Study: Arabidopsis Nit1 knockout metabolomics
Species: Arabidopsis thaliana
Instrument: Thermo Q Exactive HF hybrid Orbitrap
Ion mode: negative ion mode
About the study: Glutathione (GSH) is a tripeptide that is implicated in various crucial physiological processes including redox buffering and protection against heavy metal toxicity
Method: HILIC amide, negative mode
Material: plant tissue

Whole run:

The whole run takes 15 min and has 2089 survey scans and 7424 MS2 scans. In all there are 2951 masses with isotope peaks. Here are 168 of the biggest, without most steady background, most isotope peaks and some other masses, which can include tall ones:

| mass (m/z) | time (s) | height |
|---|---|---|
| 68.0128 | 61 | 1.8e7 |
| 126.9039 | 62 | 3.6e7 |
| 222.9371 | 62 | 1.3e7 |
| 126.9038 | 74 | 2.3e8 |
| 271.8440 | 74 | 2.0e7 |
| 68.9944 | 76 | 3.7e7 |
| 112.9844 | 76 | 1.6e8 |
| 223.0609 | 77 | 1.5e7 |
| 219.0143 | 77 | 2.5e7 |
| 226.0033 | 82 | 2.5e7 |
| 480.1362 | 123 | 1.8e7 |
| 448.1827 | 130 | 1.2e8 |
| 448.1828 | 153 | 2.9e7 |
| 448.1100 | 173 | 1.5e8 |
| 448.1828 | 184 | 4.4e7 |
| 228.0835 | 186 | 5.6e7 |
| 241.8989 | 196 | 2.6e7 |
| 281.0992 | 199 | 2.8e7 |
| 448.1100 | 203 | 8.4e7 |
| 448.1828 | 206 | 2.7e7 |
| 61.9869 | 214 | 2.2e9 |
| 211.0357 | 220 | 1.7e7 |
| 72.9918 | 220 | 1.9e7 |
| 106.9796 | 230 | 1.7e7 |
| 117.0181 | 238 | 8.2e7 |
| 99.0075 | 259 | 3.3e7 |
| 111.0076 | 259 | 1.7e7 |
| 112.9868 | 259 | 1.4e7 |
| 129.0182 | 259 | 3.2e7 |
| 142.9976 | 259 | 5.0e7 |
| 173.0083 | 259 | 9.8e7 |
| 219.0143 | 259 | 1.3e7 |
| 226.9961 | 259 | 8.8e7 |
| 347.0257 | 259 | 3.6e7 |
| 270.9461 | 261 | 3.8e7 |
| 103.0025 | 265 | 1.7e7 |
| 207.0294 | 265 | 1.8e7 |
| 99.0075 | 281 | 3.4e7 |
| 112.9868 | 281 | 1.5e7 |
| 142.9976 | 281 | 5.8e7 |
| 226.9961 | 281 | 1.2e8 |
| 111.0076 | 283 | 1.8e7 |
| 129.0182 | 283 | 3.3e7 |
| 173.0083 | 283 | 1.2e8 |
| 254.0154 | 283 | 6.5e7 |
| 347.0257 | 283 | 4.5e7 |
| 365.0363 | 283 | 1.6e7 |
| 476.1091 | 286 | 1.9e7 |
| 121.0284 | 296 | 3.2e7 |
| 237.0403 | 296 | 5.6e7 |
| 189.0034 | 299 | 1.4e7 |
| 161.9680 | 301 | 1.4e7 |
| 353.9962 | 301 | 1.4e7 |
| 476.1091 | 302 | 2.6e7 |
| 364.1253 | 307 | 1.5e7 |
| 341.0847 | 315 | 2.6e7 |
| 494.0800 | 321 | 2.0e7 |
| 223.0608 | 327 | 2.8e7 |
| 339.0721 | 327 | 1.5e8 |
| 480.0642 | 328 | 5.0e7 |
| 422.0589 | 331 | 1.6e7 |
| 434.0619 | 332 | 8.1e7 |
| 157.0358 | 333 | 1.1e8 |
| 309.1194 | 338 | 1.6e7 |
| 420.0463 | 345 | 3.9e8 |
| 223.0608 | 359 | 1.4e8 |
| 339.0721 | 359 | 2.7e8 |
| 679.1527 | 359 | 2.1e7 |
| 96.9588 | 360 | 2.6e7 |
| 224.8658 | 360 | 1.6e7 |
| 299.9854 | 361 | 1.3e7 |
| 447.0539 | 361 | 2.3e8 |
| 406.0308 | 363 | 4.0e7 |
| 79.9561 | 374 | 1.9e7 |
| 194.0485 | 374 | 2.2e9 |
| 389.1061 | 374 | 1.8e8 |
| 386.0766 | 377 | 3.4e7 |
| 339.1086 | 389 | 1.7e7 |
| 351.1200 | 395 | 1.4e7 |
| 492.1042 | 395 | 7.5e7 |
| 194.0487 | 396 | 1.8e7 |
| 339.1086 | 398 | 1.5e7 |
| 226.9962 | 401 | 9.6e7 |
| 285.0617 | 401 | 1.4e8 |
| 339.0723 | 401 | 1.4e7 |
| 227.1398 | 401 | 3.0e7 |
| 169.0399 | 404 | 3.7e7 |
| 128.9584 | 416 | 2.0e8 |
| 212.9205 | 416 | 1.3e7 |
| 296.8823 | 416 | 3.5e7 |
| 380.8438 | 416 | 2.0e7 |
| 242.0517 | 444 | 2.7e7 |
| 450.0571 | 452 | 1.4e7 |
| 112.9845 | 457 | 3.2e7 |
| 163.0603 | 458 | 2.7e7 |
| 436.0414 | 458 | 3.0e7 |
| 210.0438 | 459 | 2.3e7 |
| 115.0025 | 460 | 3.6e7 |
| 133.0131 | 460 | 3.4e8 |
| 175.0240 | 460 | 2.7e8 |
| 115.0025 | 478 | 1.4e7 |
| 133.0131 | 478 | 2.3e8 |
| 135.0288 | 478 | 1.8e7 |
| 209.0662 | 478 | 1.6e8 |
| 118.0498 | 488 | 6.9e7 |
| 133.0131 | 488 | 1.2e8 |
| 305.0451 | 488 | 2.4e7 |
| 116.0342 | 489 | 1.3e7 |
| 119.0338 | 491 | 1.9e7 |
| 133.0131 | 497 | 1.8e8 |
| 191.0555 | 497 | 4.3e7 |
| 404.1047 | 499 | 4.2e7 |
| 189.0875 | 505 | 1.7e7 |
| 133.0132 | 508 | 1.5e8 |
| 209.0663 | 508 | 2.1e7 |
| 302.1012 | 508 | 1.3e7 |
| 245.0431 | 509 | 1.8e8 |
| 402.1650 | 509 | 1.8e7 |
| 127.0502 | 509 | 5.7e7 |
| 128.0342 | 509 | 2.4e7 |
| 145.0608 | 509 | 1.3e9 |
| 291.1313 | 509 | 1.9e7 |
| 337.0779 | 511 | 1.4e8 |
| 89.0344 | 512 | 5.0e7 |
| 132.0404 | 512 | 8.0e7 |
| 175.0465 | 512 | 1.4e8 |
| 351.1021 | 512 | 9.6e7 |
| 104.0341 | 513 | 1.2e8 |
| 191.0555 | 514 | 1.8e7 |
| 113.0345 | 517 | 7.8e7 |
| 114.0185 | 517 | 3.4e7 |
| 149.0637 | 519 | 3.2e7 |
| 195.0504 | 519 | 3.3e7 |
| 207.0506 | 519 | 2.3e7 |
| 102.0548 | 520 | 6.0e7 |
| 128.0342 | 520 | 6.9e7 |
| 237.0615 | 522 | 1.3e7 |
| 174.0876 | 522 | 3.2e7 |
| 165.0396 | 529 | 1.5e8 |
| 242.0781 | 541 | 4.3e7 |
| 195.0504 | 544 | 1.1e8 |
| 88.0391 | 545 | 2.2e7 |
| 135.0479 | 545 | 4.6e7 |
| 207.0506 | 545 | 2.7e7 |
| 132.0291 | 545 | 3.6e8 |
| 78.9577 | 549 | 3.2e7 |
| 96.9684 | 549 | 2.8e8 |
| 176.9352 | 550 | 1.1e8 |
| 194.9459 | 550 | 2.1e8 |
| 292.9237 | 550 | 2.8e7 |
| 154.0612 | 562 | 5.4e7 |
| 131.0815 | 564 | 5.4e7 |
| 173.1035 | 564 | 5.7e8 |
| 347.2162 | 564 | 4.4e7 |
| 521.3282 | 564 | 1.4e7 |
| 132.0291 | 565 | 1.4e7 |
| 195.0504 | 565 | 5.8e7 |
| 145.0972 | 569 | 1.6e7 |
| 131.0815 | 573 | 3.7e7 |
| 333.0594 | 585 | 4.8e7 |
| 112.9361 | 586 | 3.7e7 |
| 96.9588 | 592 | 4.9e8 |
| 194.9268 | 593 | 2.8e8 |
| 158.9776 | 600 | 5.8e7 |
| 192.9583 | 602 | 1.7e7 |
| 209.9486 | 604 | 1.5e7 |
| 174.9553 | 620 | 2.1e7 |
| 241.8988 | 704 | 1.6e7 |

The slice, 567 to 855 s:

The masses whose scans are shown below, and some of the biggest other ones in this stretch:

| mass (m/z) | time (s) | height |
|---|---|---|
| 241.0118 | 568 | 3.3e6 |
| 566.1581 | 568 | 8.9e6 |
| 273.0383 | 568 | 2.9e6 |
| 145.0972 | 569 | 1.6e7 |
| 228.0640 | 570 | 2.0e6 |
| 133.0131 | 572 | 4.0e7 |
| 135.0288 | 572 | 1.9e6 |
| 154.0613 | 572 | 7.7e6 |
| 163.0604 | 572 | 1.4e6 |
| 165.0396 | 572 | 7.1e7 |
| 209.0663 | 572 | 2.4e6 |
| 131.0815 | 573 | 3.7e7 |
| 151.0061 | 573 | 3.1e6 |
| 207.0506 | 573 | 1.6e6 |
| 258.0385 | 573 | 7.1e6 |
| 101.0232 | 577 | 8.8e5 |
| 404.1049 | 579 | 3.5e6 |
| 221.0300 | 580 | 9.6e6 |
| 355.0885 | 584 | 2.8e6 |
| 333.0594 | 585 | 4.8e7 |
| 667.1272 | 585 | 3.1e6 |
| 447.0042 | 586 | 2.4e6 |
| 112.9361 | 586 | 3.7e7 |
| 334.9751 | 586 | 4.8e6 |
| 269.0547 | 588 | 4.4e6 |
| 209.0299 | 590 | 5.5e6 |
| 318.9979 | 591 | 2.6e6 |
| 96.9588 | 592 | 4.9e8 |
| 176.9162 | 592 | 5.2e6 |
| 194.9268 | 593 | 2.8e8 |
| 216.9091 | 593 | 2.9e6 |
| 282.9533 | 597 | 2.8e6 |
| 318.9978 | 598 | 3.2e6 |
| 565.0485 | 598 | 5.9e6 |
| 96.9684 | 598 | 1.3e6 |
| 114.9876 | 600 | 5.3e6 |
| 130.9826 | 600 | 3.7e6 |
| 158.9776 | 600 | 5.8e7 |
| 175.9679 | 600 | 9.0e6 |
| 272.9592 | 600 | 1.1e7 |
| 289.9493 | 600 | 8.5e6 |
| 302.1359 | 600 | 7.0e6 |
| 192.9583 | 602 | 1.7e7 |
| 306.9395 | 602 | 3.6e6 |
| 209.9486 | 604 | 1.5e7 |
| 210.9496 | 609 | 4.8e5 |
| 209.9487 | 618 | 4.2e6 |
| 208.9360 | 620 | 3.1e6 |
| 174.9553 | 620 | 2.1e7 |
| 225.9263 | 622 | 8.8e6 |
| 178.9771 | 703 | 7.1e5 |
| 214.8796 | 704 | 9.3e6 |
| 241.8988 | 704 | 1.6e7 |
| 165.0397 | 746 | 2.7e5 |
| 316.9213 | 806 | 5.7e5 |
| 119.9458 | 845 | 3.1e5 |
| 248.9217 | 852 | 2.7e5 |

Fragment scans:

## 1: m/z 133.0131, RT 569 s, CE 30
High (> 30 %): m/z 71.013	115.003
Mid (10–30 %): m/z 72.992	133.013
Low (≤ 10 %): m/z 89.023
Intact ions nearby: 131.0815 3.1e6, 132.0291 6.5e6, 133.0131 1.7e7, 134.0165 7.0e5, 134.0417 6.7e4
The ion is C4H5O5-. Confidence 0.92.
Peak assignments: m/z 133.013 precursor; m/z 115.003 C4H3O4- (loss of H2O); m/z 89.023 C3H5O3- (loss of CO2); m/z 72.992 C2HO3- (loss of C2H4O2); m/z 71.013 C3H3O2- (loss of CH2O3)

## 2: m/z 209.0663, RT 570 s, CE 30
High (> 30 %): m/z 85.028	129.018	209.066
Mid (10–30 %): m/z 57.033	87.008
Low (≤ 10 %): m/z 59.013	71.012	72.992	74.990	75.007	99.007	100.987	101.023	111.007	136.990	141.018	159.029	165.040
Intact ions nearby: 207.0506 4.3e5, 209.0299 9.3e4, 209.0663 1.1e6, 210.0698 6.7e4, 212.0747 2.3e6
The ion is C7H13O7-. Confidence 1.00.
Peak assignments: m/z 209.066 precursor; m/z 165.040 C5H9O6- (loss of C2H4O); m/z 159.029 C6H7O5-; m/z 141.018 C6H5O4-; m/z 129.018 C5H5O4-; m/z 111.007 C5H3O3-; m/z 101.023 C4H5O3-; m/z 100.987 C3HO4-; m/z 99.007 C4H3O3-; m/z 87.008 C3H3O3-; m/z 85.028 C4H5O2-; m/z 75.007 C2H3O3-; m/z 72.992 C2HO3-; m/z 71.012 C3H3O2-; m/z 59.013 C2H3O2-; m/z 57.033 C3H5O-

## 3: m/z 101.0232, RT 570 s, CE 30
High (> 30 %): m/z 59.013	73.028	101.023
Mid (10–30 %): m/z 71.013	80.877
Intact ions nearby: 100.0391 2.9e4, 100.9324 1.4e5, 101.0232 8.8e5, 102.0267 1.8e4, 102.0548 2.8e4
The ion is C4H5O3-. Confidence 0.91.
Peak assignments: m/z 101.023 precursor; m/z 73.028 C3H5O2- (loss of CO); m/z 71.013 C3H3O2- (loss of CH2O); m/z 59.013 C2H3O2- (loss of C2H2O)

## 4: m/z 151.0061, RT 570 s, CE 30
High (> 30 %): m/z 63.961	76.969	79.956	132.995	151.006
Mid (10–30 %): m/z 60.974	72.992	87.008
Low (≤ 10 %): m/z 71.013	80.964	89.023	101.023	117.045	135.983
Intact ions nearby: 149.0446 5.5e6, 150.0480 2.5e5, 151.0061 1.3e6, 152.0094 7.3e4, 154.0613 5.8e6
Best ion formula, uncertain: C4H7O4S-. Confidence 0.86.
Peak assignments: m/z 151.006 precursor; m/z 132.995 C4H5O3S- (loss of H2O); m/z 89.023 C3H5O3- (loss of CH2OS); m/z 87.008 C3H3O3- (loss of CH4OS); m/z 80.964 HO3S- (loss of C4H6O); m/z 76.969 CHO2S- (loss of C3H6O2); m/z 72.992 C2HO3- (loss of C2H6OS); m/z 60.974 CHOS- (loss of C3H6O3)

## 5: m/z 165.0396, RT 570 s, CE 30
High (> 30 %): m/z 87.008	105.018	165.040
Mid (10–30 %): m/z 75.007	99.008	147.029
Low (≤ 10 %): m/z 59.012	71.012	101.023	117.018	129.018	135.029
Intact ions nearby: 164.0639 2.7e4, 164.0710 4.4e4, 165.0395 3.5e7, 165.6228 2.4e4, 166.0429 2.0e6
The ion is C5H9O6-. Confidence 1.00. Class: Organooxygen compounds.
Peak assignments: m/z 165.040 precursor; m/z 147.029 C5H7O5- (loss of H2O); m/z 129.018 C5H5O4- (loss of 2 H2O); m/z 105.018 C3H5O4- (loss of C2H4O2); m/z 101.023 C4H5O3- (loss of CH2O2 + H2O); m/z 99.008 C4H3O3-; m/z 87.008 C3H3O3- (loss of C2H6O3); m/z 75.007 C2H3O3- (loss of C3H6O3); m/z 71.012 C3H3O2- (loss of C2H6O4); m/z 59.012 C2H3O2-

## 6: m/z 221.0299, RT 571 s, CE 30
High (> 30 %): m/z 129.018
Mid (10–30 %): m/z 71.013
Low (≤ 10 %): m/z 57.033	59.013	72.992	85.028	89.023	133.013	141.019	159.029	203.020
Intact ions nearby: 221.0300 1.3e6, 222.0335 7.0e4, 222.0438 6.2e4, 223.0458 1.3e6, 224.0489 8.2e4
The ion is C7H9O8-. Confidence 1.00.
Peak assignments: m/z 159.029 C6H7O5- (loss of CH2O3); m/z 141.019 C6H5O4- (loss of CH4O4); m/z 133.013 C4H5O5- (loss of C3H4O3); m/z 129.018 C5H5O4- (loss of C2H4O4); m/z 89.023 C3H5O3-; m/z 85.028 C4H5O2-; m/z 71.013 C3H3O2-; m/z 59.013 C2H3O2-; m/z 57.033 C3H5O-

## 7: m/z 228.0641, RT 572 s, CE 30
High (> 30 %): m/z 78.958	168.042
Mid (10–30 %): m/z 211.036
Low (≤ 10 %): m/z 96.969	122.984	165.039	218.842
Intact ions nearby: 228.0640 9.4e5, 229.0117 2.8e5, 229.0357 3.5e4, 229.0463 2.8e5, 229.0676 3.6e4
The ion is C6H15NO6P-. Confidence 1.00.
Peak assignments: m/z 211.036 C6H12O6P- (loss of NH3); m/z 168.042 C4H11NO4P- (loss of C2H4O2); m/z 122.984 C2H4O4P-; m/z 78.958 O3P-

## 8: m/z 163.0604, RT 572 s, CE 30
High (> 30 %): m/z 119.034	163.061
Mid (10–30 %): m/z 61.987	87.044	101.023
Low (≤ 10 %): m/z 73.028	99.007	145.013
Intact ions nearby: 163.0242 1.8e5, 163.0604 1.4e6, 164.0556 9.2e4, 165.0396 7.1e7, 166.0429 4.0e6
Best ion formula, uncertain: C6H11O5-. Confidence 0.83.
Peak assignments: m/z 163.061 precursor; m/z 119.034 C4H7O4- (loss of C2H4O); m/z 101.023 C4H5O3- (loss of C2H6O2); m/z 99.007 C4H3O3-; m/z 87.044 C4H7O2- (loss of C2H4O3); m/z 73.028 C3H5O2- (loss of C3H6O3)

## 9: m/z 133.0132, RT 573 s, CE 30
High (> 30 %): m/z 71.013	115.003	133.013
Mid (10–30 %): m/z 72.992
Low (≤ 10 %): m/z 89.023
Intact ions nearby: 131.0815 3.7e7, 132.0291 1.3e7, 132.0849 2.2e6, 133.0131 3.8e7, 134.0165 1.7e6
The ion is C4H5O5-. Confidence 0.92.
Peak assignments: m/z 133.013 precursor; m/z 115.003 C4H3O4- (loss of H2O); m/z 89.023 C3H5O3- (loss of CO2); m/z 72.992 C2HO3- (loss of C2H4O2); m/z 71.013 C3H3O2- (loss of CH2O3)

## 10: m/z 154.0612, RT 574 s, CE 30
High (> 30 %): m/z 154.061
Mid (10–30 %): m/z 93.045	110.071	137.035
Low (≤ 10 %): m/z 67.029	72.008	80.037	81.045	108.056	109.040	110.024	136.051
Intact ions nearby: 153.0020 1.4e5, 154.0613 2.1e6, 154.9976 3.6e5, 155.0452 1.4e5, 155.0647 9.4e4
C6H9N3O2, seen as [M-H]-. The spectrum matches histidine, NC(Cc1c[nH]cn1)C(=O)O (MSI level 2). Belongs to Organic acids and derivatives / Carboxylic acids and derivatives.
Peak assignments: m/z 154.061 precursor; m/z 137.035 C6H5N2O2- (loss of NH3); m/z 136.051 C6H6N3O- (loss of H2O); m/z 110.071 C5H8N3- (loss of CO2); m/z 109.040 C5H5N2O- (loss of CH3NO); m/z 108.056 C5H6N3- (loss of CH2O2); m/z 93.045 C5H5N2- (loss of CH3NO2); m/z 81.045 C4H5N2- (loss of C2H3NO2); m/z 72.008 C2H2NO2- (loss of C4H6N2); m/z 67.029 C3H3N2- (loss of C3H5NO2)

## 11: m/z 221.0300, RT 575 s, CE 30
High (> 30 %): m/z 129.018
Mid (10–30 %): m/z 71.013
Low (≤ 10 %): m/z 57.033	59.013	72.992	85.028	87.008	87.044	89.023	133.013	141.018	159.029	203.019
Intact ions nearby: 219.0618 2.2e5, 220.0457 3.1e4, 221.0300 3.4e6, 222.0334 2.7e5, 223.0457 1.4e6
C7H9O8-; most likely C7H10O8 as [M-H]-. No structure assigned. Confidence 1.00.
Structure candidates for C7H10O8 [M-H]-, most likely first: 2,3,4-trihydroxy-6-oxoheptanedioic acid, O=C(O)C(=O)CC(O)C(O)C(O)C(=O)O: 0.10; 2,4-dihydroxybutane-1,2,4-tricarboxylic acid, O=C(O)CC(O)(CC(O)C(=O)O)C(=O)O (in silico): 0.09; 2-(2,3-dihydroxypropanoyl)-2-hydroxybutanedioic acid, O=C(O)CC(O)(C(=O)O)C(=O)C(O)CO: 0.06; 3-Deoxy-lyxo-heptulosaric acid, O=C(O)C1OC(O)(C(=O)O)CC(O)C1O: 0.05; none of these: 0.70
Peak assignments: m/z 159.029 C6H7O5- (loss of CH2O3); m/z 141.018 C6H5O4- (loss of CH4O4); m/z 133.013 C4H5O5- (loss of C3H4O3); m/z 129.018 C5H5O4- (loss of C2H4O4); m/z 89.023 C3H5O3-; m/z 87.008 C3H3O3-; m/z 85.028 C4H5O2-; m/z 71.013 C3H3O2-; m/z 59.013 C2H3O2-; m/z 57.033 C3H5O-

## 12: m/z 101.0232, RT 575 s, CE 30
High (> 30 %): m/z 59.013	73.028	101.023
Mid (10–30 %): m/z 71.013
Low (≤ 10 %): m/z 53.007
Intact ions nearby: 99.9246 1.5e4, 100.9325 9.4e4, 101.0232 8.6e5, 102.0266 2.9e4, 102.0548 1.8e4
The ion is C4H5O3-. Confidence 0.91.
Peak assignments: m/z 101.023 precursor; m/z 73.028 C3H5O2- (loss of CO); m/z 71.013 C3H3O2- (loss of CH2O); m/z 59.013 C2H3O2- (loss of C2H2O)

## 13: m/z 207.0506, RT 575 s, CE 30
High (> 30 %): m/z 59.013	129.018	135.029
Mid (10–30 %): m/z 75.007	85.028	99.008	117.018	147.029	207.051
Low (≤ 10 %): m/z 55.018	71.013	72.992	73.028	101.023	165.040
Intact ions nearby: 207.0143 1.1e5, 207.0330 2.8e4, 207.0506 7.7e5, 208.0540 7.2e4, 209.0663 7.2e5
Level 3: related to the [M+HCOO]- ion of Ribono-1,4-lactone, O=C1OC(CO)C(O)C1O, with +CH2 (+14.0157 Da). 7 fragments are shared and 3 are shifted. So [M+HCOO]- of C6H10O5. The link is tentative.
Peak assignments: m/z 207.051 precursor; m/z 147.029 C5H7O5- (loss of C2H4O2); m/z 129.018 C5H5O4- (loss of C2H6O3); m/z 101.023 C4H5O3-; m/z 99.008 C4H3O3-; m/z 85.028 C4H5O2-; m/z 75.007 C2H3O3-; m/z 73.028 C3H5O2-; m/z 71.013 C3H3O2-; m/z 59.013 C2H3O2-

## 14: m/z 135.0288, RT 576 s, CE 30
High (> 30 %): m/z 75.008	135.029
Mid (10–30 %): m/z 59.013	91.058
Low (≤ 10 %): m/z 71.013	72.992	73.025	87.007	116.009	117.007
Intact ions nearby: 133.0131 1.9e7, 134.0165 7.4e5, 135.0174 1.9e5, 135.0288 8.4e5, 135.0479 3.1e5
C4H8O5, seen as [M-H]-. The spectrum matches Threonic acid, O=C(O)C(O)C(O)CO (MSI level 2). (Organic oxygen compounds / Organooxygen compounds).
Peak assignments: m/z 135.029 precursor; m/z 87.007 C3H3O3- (loss of CH4O2); m/z 75.008 C2H3O3- (loss of C2H4O2); m/z 72.992 C2HO3- (loss of C2H6O2); m/z 71.013 C3H3O2- (loss of CH2O2 + H2O); m/z 59.013 C2H3O2- acetate or sugar cross-ring ion

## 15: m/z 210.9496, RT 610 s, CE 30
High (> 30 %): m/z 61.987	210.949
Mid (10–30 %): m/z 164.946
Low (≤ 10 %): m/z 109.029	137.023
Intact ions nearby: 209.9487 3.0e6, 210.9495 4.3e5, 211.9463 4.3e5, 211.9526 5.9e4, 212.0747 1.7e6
Reads as inorganic or metal-containing ion. Confidence 0.80.

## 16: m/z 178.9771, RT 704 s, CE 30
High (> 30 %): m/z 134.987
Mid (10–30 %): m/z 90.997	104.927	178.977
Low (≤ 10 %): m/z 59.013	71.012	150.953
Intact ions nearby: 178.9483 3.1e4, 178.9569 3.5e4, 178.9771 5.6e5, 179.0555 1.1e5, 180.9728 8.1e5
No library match. No formula scored well. Neutral losses: CO2 to 134.987. Low-mass fragments fit 59.013 C2H3O2-.

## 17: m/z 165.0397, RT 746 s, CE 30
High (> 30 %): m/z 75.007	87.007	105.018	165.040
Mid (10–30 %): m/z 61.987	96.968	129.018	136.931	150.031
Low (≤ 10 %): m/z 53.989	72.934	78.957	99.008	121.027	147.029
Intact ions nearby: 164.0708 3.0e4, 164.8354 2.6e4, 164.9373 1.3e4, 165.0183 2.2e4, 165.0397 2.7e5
Best ion formula, uncertain: C5H9O6-. The call may need more than this one scan. Confidence 0.62.
Peak assignments: m/z 165.040 precursor; m/z 147.029 C5H7O5- (loss of H2O); m/z 129.018 C5H5O4- (loss of 2 H2O); m/z 105.018 C3H5O4- (loss of C2H4O2); m/z 99.008 C4H3O3-; m/z 87.007 C3H3O3- (loss of C2H6O3); m/z 75.007 C2H3O3- (loss of C3H6O3)

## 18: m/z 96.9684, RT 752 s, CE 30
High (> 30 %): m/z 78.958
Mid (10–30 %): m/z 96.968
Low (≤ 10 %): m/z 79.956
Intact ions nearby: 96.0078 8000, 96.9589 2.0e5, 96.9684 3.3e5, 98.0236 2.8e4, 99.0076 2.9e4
Reads as inorganic or metal-containing ion. Confidence 0.65.

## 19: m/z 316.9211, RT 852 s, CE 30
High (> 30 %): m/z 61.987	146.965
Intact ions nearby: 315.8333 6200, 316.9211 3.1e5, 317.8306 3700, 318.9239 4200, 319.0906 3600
Likely salt cluster ion: N4O12Na3-. Confidence 0.89.

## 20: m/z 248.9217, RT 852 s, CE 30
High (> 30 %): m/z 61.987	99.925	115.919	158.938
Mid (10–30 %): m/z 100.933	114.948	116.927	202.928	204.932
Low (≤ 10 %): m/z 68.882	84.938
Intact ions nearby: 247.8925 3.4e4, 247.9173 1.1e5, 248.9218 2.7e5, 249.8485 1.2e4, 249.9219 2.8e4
Reads as inorganic or metal-containing ion. Confidence 0.80.

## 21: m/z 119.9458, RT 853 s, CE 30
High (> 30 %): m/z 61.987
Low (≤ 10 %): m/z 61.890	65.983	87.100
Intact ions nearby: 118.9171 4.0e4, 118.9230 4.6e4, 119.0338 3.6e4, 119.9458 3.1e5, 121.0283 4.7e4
Reads as inorganic or metal-containing ion. Confidence 0.65.

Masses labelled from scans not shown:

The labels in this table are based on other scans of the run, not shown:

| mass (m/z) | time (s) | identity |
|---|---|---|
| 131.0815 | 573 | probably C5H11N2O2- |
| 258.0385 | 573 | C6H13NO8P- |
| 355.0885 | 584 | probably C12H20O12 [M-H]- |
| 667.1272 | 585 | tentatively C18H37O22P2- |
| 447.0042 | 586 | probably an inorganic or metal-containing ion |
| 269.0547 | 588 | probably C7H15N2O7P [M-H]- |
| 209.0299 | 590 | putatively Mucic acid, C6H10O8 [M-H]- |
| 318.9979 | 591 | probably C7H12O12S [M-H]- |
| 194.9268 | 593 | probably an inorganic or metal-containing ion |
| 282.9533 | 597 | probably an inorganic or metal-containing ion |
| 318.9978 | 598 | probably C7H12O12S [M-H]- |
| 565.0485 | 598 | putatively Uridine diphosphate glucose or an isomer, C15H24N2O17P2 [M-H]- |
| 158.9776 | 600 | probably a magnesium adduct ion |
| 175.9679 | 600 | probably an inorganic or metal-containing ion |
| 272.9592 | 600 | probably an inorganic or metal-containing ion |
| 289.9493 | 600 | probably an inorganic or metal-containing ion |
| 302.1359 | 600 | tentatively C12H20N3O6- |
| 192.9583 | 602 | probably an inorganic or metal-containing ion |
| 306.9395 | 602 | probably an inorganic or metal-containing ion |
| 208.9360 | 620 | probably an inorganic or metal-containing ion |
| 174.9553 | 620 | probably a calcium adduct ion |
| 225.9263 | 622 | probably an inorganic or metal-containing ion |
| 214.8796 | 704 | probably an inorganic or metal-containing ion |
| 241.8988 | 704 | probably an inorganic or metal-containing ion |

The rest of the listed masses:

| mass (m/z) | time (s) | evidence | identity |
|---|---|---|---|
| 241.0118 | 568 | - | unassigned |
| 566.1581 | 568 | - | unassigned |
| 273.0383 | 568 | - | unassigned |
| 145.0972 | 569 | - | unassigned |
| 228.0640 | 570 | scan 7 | C6H15NO6P- |
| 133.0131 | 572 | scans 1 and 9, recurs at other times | C4H5O5- (perhaps background, or a peak's tail) |
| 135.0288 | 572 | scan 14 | putatively Threonic acid, C4H8O5 [M-H]- |
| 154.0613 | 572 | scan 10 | putatively histidine, C6H9N3O2 [M-H]- |
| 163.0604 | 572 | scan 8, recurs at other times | tentatively C6H11O5- (perhaps background, or a peak's tail) |
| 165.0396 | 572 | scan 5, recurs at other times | C5H9O6- (perhaps background, or a peak's tail) |
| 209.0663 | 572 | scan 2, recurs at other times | C7H13O7- (perhaps background, or a peak's tail) |
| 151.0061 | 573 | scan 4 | tentatively C4H7O4S- |
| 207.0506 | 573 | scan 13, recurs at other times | probably C6H10O5 [M+HCOO]- (perhaps background, or a peak's tail) |
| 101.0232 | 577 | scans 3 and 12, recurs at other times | C4H5O3- (perhaps background, or a peak's tail) |
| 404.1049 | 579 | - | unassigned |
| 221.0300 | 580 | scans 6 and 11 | probably C7H10O8 [M-H]- |
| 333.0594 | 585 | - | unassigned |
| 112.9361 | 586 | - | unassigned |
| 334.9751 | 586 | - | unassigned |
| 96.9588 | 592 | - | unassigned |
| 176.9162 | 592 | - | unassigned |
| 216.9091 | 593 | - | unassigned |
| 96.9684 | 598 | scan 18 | probably an inorganic or metal-containing ion |
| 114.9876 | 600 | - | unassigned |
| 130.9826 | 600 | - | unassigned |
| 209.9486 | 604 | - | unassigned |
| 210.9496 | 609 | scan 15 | probably an inorganic or metal-containing ion |
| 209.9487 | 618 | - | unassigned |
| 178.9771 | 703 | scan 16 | unassigned |
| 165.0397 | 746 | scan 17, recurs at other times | tentatively C5H9O6- (perhaps background, or a peak's tail) |
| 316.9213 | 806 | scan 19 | probably a salt cluster ion |
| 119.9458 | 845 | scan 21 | probably an inorganic or metal-containing ion |
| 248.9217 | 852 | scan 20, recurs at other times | probably an inorganic or metal-containing ion (perhaps background, or a peak's tail) |